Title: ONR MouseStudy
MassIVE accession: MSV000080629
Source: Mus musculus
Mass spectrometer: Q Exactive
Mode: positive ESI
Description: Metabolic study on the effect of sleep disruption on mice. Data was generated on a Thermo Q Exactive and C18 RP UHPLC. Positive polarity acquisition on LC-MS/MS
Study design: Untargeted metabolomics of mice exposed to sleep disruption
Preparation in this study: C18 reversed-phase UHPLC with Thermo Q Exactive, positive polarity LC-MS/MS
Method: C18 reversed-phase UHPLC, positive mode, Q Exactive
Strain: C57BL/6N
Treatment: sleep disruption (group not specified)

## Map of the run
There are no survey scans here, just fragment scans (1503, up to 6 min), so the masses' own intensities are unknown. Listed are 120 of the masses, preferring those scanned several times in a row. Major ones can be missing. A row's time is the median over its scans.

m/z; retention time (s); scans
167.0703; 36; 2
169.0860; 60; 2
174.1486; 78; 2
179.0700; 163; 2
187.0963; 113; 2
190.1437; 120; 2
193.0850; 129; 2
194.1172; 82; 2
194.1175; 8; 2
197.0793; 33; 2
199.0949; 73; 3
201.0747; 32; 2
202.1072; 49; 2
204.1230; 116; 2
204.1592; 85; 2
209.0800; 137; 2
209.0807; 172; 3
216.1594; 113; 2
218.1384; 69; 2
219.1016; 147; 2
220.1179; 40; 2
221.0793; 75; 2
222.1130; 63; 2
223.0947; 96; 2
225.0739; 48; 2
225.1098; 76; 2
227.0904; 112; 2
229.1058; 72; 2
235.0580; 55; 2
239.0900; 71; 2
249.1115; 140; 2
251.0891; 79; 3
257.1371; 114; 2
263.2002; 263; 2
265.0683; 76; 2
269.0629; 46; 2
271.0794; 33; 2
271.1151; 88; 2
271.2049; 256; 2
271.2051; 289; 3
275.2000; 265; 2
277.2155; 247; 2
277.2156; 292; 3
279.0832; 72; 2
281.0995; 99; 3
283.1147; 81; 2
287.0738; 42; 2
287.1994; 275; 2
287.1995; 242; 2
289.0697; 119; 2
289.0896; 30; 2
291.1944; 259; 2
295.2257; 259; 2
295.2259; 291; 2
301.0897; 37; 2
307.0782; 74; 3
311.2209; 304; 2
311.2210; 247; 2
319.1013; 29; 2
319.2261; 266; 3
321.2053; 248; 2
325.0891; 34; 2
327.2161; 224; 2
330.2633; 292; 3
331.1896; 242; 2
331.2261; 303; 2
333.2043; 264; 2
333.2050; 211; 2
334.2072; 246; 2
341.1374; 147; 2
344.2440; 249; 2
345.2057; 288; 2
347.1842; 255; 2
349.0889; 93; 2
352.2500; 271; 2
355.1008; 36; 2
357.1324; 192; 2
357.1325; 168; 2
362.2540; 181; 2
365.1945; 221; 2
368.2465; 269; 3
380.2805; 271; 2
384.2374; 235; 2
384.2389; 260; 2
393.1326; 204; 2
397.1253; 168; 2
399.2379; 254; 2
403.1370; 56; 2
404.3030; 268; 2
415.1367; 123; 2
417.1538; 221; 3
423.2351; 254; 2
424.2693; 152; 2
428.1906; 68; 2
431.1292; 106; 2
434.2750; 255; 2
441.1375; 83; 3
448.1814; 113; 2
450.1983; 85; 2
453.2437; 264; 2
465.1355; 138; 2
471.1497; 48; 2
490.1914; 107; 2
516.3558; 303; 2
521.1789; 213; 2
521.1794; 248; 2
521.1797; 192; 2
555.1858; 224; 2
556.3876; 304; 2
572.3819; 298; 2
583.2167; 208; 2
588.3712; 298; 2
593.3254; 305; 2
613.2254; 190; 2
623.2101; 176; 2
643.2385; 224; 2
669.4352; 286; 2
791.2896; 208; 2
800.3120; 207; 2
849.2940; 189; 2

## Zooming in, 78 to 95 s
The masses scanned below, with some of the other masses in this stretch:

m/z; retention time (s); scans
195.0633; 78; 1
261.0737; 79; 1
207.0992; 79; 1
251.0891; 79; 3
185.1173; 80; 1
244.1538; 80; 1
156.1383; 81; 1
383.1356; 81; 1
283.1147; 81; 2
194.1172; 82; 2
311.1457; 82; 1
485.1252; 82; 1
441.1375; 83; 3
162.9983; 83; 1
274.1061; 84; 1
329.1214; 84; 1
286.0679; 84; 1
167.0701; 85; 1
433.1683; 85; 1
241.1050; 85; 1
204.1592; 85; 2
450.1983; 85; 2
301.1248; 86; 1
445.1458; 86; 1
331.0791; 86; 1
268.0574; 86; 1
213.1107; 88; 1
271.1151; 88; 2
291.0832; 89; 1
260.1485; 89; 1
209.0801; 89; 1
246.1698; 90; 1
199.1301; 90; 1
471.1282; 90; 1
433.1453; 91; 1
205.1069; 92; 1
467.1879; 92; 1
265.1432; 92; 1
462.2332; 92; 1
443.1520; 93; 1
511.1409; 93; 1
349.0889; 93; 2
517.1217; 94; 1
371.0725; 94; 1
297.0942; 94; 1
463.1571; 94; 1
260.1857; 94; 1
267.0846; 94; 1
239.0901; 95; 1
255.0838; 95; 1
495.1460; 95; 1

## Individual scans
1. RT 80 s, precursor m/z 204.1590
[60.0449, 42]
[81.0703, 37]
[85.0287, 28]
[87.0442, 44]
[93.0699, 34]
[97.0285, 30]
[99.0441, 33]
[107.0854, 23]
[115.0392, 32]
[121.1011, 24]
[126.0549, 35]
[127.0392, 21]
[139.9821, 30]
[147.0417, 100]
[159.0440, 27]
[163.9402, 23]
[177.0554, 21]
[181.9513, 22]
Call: The ion is C10H22NO3+. Much of the strong signal is not assigned to this ion.

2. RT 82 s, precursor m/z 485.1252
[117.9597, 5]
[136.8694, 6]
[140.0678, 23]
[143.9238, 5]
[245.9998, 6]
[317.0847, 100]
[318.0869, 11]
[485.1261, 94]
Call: Best ion formula, uncertain: C19H26NaO13+. Estimated probability 0.51.
Chance of each structure for C19H26O13 [M+Na]+: COc1cc(C(=O)OC2OC(COC3OCC(O)(CO)C3O)C(O)C(O)C2O)ccc1O, p=12%; not listed, p=88%

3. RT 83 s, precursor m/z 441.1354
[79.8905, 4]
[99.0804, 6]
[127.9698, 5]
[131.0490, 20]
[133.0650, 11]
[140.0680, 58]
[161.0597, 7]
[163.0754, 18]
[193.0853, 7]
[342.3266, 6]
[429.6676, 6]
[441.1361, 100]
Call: C18H26NaO11+; most likely C18H26O11 as [M+Na]+. No structure assigned. A better scan would help confirm this. Estimated probability 0.84.
Peak formulas, by exact mass: 99.0804: C6H11O+; 131.0490: C9H7O+; 133.0650: C9H9O+; 161.0597: C10H9O2+; 163.0754: C10H11O2+; 193.0853: C11H13O3+; 441.1361: C18H26NaO11+ (precursor)

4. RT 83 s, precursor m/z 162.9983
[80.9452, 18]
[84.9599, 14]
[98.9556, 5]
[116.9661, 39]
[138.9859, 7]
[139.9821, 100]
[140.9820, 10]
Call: Likely inorganic or metal-containing ion. Estimated probability 0.80.

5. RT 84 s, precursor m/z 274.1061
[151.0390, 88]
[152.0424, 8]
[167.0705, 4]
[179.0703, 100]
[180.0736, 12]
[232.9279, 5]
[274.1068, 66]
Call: Formula candidates: C15H16NO4+, score 0.83. Top candidate: [M+H]+ of C15H15NO4. If C15H16NO4+: assigned ions: 179.0703 C10H11O3+, 167.0705 C9H11O3+, 151.0390 C8H7O3+. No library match.

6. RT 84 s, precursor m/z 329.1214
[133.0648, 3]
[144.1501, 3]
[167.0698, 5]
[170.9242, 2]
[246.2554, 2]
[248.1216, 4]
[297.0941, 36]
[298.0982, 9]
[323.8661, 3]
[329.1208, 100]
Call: Best ion formula, uncertain: C15H21O8+. This ion alone may not settle the call.

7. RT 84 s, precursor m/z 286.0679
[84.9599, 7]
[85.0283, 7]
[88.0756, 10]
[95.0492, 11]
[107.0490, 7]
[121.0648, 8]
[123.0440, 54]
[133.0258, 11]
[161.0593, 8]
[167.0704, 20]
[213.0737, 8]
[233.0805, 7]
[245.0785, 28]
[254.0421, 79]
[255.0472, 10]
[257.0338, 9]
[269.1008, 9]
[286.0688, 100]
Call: C13H13NNaO5+; most likely C13H13NO5 as [M+Na]+. No structure assigned. A better scan would help confirm this. Estimated probability 0.77.
Peak formulas, by exact mass: 85.0283: C4H5O2+; 95.0492: C6H7O+; 107.0490: C7H7O+; 121.0648: C8H9O+; 123.0440: C7H7O2+; 133.0258: C6H6NaO2+; 161.0593: C10H9O2+; 167.0704: C9H11O3+; 233.0805: C13H13O4+; 254.0421: C12H9NNaO4+; 286.0688: C13H13NNaO5+ (precursor)

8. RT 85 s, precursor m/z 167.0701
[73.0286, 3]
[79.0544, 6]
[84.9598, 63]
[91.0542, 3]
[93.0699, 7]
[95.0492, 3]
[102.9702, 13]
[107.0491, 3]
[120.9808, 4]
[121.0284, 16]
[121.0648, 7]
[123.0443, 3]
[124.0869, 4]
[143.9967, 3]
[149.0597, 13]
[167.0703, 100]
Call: C9H11O3+; most likely C9H10O3 as [M+H]+. No structure assigned.

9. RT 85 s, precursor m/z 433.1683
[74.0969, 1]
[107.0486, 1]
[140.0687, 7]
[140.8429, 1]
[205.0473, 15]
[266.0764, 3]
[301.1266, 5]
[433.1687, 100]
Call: Best ion formula, uncertain: C17H30NaO11+. This ion alone may not settle the call. Estimated probability 0.86.
Peak formulas, by exact mass: 107.0486: C7H7O+; 301.1266: C12H22NaO7+; 433.1687: C17H30NaO11+ (precursor)

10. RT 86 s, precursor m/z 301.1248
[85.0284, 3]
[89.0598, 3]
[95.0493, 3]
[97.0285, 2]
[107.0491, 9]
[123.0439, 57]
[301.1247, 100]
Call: Best ion formula, uncertain: C12H22NaO7+. This ion alone may not settle the call. Estimated probability 0.55.
Peak formulas, by exact mass: 85.0284: C4H5O2+; 89.0598: C4H9O2+; 95.0493: C6H7O+; 97.0285: C5H5O2+; 107.0491: C7H7O+; 123.0439: C7H7O2+; 301.1247: C12H22NaO7+ (precursor)

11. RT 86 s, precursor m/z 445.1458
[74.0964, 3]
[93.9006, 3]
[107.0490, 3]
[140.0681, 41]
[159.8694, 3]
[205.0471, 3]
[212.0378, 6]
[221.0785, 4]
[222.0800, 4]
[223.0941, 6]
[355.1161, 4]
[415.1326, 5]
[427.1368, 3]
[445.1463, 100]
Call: The ion is best explained as C18H16F3N10O+.
Peak formulas, by exact mass: 74.0964: C4H12N+; 107.0490: C7H7O+; 222.0800: C9H9FN5O+; 355.1161: C14H12FN10O+; 415.1326: C17H14F3N10+; 427.1368: C18H14F3N10+; 445.1463: C18H16F3N10O+ (precursor)

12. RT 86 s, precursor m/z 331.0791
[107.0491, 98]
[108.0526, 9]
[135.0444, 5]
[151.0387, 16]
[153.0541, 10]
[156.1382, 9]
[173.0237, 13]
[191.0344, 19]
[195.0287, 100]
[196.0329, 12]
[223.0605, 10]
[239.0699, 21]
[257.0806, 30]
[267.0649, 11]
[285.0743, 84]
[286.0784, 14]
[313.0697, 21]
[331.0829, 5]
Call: The ion is C17H15O7+. Estimated probability 1.00. Class: Flavonoids.
Peak formulas, by exact mass: 107.0491: C7H7O+; 135.0444: C8H7O2+; 151.0387: C8H7O3+; 153.0541: C8H9O3+; 191.0344: C10H7O4+; 195.0287: C9H7O5+; 223.0605: C11H11O5+; 239.0699: C15H11O3+; 257.0806: C15H13O4+; 267.0649: C16H11O4+; 285.0743: C16H13O5+; 313.0697: C17H13O6+; 331.0829: C17H15O7+ (precursor)

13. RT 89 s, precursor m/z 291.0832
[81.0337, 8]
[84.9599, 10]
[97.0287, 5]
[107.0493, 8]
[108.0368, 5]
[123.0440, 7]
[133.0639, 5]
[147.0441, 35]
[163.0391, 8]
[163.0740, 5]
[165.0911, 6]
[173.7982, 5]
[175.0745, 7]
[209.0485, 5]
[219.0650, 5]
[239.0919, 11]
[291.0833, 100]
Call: Best ion formula, uncertain: C13H16NaO6+. This ion alone may not settle the call. Estimated probability 0.78.
Peak formulas, by exact mass: 81.0337: C5H5O+; 97.0287: C5H5O2+; 107.0493: C7H7O+; 123.0440: C7H7O2+; 133.0639: C9H9O+; 147.0441: C9H7O2+; 163.0391: C9H7O3+; 163.0740: C8H12NaO2+; 165.0911: C10H13O2+; 175.0745: C11H11O2+; 219.0650: C12H11O4+; 239.0919: C12H15O5+; 291.0833: C13H16NaO6+ (precursor)

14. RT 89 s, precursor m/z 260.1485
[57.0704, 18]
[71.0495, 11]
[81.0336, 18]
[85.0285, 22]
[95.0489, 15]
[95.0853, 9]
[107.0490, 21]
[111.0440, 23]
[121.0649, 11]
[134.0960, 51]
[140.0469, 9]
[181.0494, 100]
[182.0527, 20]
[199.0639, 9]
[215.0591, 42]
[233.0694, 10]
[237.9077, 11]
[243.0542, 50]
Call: Best ion formula, uncertain: C12H22NO5+. Much of the strong signal is not assigned to this ion.

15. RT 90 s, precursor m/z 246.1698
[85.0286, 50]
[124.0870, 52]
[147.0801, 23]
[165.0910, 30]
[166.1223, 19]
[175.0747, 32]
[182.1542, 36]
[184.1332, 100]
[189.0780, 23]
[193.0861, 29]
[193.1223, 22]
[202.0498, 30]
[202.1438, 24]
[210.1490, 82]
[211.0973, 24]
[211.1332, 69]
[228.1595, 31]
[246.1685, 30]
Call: The ion is C12H24NO4+. Estimated probability 0.99.
Peak formulas, by exact mass: 85.0286: C4H5O2+; 147.0801: C10H11O+; 165.0910: C10H13O2+; 166.1223: C10H16NO+; 182.1542: C11H20NO+; 184.1332: C10H18NO2+; 193.1223: C12H17O2+; 202.1438: C10H20NO3+; 210.1490: C12H20NO2+; 211.1332: C12H19O3+; 228.1595: C12H22NO3+; 246.1685: C12H24NO4+ (precursor)

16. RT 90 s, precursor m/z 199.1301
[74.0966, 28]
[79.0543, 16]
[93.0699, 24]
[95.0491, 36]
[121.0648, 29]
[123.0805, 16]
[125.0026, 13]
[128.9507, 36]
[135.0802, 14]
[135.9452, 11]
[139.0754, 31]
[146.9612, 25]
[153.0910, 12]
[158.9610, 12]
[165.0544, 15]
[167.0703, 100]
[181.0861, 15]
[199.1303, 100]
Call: Fragments with one fitting formula: 74.0966 C4H12N+. No formula scored well. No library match.

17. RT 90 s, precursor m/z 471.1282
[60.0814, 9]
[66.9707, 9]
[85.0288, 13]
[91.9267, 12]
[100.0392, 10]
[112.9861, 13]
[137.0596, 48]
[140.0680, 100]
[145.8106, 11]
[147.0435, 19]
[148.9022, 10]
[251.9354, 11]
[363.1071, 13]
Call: Best ion formula, uncertain: C22H24NaO10+. A better scan would help confirm this.

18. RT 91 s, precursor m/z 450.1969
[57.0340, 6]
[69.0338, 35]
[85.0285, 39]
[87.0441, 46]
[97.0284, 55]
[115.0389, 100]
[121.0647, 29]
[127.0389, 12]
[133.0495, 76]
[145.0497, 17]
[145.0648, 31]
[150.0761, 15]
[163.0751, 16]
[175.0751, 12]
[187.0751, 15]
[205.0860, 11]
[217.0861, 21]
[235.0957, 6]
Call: osmanthuside H, OCC1(O)COC(OCC2OC(OCCc3ccc(O)cc3)C(O)C(O)C2O)C1O or a close isomer (C19H28O11, [M+NH4]+). Estimated probability 0.92. Class: Phenols.
Peak formulas, by exact mass: 57.0340: C3H5O+; 69.0338: C4H5O+; 85.0285: C4H5O2+; 87.0441: C4H7O2+; 97.0284: C5H5O2+; 115.0389: C5H7O3+; 121.0647: C8H9O+; 127.0389: C6H7O3+; 133.0495: C5H9O4+; 145.0497: C6H9O4+; 145.0648: C10H9O+; 150.0761: C5H12NO4+; 163.0751: C10H11O2+; 175.0751: C11H11O2+; 187.0751: C12H11O2+; 205.0860: C12H13O3+; 217.0861: C13H13O3+; 235.0957: C13H15O4+

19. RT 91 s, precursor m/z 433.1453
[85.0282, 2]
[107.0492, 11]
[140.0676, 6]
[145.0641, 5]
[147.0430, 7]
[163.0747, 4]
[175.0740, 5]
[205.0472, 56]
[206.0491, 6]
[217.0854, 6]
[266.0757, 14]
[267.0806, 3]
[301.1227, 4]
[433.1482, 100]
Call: Best ion formula, uncertain: C20H26NaO9+. Estimated probability 0.66.
Peak formulas, by exact mass: 85.0282: C4H5O2+; 107.0492: C7H7O+; 145.0641: C10H9O+; 147.0430: C9H7O2+; 163.0747: C10H11O2+; 175.0740: C9H12NaO2+; 205.0472: C9H10NaO4+; 217.0854: C13H13O3+; 266.0757: C11H15NaO6+•; 433.1482: C20H26NaO9+ (precursor)

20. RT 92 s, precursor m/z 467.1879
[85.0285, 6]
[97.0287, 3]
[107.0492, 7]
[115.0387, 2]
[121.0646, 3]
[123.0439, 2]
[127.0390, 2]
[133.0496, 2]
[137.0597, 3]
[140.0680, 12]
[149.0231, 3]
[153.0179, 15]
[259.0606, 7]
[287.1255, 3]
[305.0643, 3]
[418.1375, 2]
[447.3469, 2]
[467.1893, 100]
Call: [M+Na]+ of C21H32O10; a weak lead is dihydrophaseic acid 4-O-glucoside, CC(C=CC1(O)C2(C)COC1(C)CC(OC1OC(CO)C(O)C(O)C1O)C2)=CC(=O)O or something close to it. This ion alone may not settle the call. Estimated probability 0.59.
Peak formulas, by exact mass: 85.0285: C4H5O2+; 97.0287: C5H5O2+; 107.0492: C7H7O+; 115.0387: C5H7O3+; 121.0646: C8H9O+; 123.0439: C7H7O2+; 127.0390: C6H7O3+; 133.0496: C5H9O4+; 137.0597: C8H9O2+; 149.0231: C8H5O3+; 153.0179: C7H5O4+; 287.1255: C15H20NaO4+; 305.0643: C13H14NaO7+; 467.1893: C21H32NaO10+ (precursor)

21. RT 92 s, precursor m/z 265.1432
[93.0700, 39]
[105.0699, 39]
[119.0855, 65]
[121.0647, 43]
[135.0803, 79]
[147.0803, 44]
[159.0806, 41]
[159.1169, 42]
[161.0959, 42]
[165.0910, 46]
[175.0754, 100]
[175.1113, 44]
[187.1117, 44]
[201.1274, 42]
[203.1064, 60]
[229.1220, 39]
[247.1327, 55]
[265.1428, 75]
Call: The ion is C15H21O4+. Estimated probability 1.00.
Peak formulas, by exact mass: 93.0700: C7H9+; 105.0699: C8H9+; 119.0855: C9H11+; 121.0647: C8H9O+; 135.0803: C9H11O+; 147.0803: C10H11O+; 159.0806: C11H11O+; 159.1169: C12H15+; 161.0959: C11H13O+; 165.0910: C10H13O2+; 175.0754: C11H11O2+; 175.1113: C12H15O+; 187.1117: C13H15O+; 201.1274: C14H17O+; 203.1064: C13H15O2+; 229.1220: C15H17O2+; 247.1327: C15H19O3+; 265.1428: C15H21O4+ (precursor)

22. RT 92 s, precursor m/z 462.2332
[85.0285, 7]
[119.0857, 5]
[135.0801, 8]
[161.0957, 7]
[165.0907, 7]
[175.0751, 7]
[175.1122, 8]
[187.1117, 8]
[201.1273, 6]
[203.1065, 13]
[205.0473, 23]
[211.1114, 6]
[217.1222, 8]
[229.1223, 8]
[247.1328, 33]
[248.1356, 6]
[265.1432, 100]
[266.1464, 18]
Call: Appears at about the same time as scan 20, and the two masses fit one molecule, C21H32O10, as [M+Na]+ there and [M+NH4]+ here. So this ion is probably C21H36NO10+.
Peak formulas, by exact mass: 85.0285: C4H5O2+; 119.0857: C9H11+; 135.0801: C9H11O+; 161.0957: C11H13O+; 165.0907: C10H13O2+; 175.0751: C11H11O2+; 175.1122: C12H15O+; 187.1117: C13H15O+; 201.1273: C14H17O+; 203.1065: C13H15O2+; 211.1114: C15H15O+; 217.1222: C14H17O2+; 229.1223: C15H17O2+; 247.1328: C15H19O3+; 265.1432: C15H21O4+
Chance of each structure for C21H32O10 [M+NH4]+: dihydrophaseic acid 4-O-glucoside, CC(C=CC1(O)C2(C)COC1(C)CC(OC1OC(CO)C(O)C(O)C1O)C2)=CC(=O)O, p=28%; CC1C2(OC3OC(CO)C(O)C(O)C3O)CC34CC(=O)OC3(CC(O)C4C)C1(C)CO2, p=5%; not listed, p=67%

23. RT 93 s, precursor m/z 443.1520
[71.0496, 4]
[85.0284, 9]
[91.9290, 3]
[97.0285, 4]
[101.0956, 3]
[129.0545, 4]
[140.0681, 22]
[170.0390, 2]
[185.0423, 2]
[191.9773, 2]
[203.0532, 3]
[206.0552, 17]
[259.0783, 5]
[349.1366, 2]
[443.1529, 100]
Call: C18H28NaO11+; most likely C18H28O11 as [M+Na]+. No structure assigned. A better scan would help confirm this. Estimated probability 0.88.
Peak formulas, by exact mass: 71.0496: C4H7O+; 85.0284: C4H5O2+; 97.0285: C5H5O2+; 101.0956: C6H13O+; 129.0545: C6H9O3+; 185.0423: C6H10NaO5+; 203.0532: C6H12NaO6+; 206.0552: C9H11NaO4+•; 259.0783: C9H16NaO7+; 443.1529: C18H28NaO11+ (precursor)

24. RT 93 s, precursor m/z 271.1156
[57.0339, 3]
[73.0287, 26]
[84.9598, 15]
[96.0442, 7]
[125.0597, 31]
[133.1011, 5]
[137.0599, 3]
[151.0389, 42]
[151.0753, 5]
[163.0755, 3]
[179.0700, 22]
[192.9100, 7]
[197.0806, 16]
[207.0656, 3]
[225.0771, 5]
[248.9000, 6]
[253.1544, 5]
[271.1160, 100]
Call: Formula candidates: C13H19O6+, score 0.51. Top candidate: [M+H]+ of C13H18O6. If C13H19O6+: assigned product ions: 225.0771 C11H13O5+, 207.0656 C11H11O4+, 197.0806 C10H13O4+, 179.0700 C10H11O3+, 163.0755 C10H11O2+, 151.0753 C9H11O2+, 151.0389 C8H7O3+, 137.0599 C8H9O2+, 133.1011 C10H13+, 125.0597 C7H9O2+, 73.0287 C3H5O2+, 57.0339 C3H5O+. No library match.

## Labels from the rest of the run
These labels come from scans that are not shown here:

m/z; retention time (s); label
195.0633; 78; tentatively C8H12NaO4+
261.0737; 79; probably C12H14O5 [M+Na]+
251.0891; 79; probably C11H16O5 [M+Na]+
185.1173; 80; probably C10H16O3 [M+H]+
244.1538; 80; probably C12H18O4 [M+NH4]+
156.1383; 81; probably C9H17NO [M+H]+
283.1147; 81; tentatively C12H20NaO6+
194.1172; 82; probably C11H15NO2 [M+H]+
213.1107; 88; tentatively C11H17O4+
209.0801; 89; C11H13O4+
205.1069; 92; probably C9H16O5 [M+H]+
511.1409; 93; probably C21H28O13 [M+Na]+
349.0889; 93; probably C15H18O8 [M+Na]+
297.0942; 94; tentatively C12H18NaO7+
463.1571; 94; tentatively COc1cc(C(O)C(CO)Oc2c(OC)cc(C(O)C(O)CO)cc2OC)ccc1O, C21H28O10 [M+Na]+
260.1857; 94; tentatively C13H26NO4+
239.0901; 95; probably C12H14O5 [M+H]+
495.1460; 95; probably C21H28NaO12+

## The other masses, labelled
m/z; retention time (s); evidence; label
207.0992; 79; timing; probably [M+Na]+ of the molecule that gives 185.1173 (C10H16O3)
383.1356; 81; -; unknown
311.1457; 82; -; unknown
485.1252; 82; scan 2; tentatively C19H26NaO13+
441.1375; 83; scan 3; probably C18H26O11 [M+Na]+
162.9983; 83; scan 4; probably an inorganic or metal-containing ion
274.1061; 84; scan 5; unknown
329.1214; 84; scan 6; tentatively C15H21O8+
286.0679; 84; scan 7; probably C13H13NO5 [M+Na]+
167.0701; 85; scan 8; probably C9H10O3 [M+H]+
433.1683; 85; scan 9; tentatively C17H30NaO11+
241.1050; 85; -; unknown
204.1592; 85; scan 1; probably C10H22NO3+ (the spectrum may be mixed)
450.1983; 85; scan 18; osmanthuside H or an isomer, C19H28O11 [M+NH4]+
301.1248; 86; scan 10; tentatively C12H22NaO7+
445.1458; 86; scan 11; C18H16F3N10O+
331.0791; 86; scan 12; C17H15O7+
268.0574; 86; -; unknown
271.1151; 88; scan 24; unknown
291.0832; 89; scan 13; tentatively C13H16NaO6+
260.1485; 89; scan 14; tentatively C12H22NO5+ (the spectrum may be mixed)
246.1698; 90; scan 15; C12H24NO4+
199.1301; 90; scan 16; unknown
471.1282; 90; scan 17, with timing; tentatively C22H24NaO10+, though it may just be [M+K]+ of the molecule that gives 450.1983 (osmanthuside H or an isomer)
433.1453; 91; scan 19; tentatively C20H26NaO9+
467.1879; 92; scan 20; tentatively dihydrophaseic acid 4-O-glucoside or an isomer, C21H32O10 [M+Na]+
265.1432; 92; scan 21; C15H21O4+
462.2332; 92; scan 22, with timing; probably [M+NH4]+ of the molecule that gives 467.1879 (tentatively dihydrophaseic acid 4-O-glucoside or an isomer)
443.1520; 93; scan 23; probably C18H28O11 [M+Na]+
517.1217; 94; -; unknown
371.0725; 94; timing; probably [M+2Na-H]+ of the molecule that gives 349.0889 (C15H18O8)
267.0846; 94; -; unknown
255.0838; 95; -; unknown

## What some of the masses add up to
- At 80 s, 2 masses probably come from one molecule, C10H16O3: 185.1173 [M+H]+ and 207.0992 [M+Na]+.
- At 92 s, 2 masses probably come from one molecule, tentatively dihydrophaseic acid 4-O-glucoside or an isomer (C21H32O10): 467.1879 [M+Na]+ and 462.2332 [M+NH4]+.
- At 93 s, 2 masses probably come from one molecule, C15H18O8: 349.0889 [M+Na]+ and 371.0725 [M+2Na-H]+.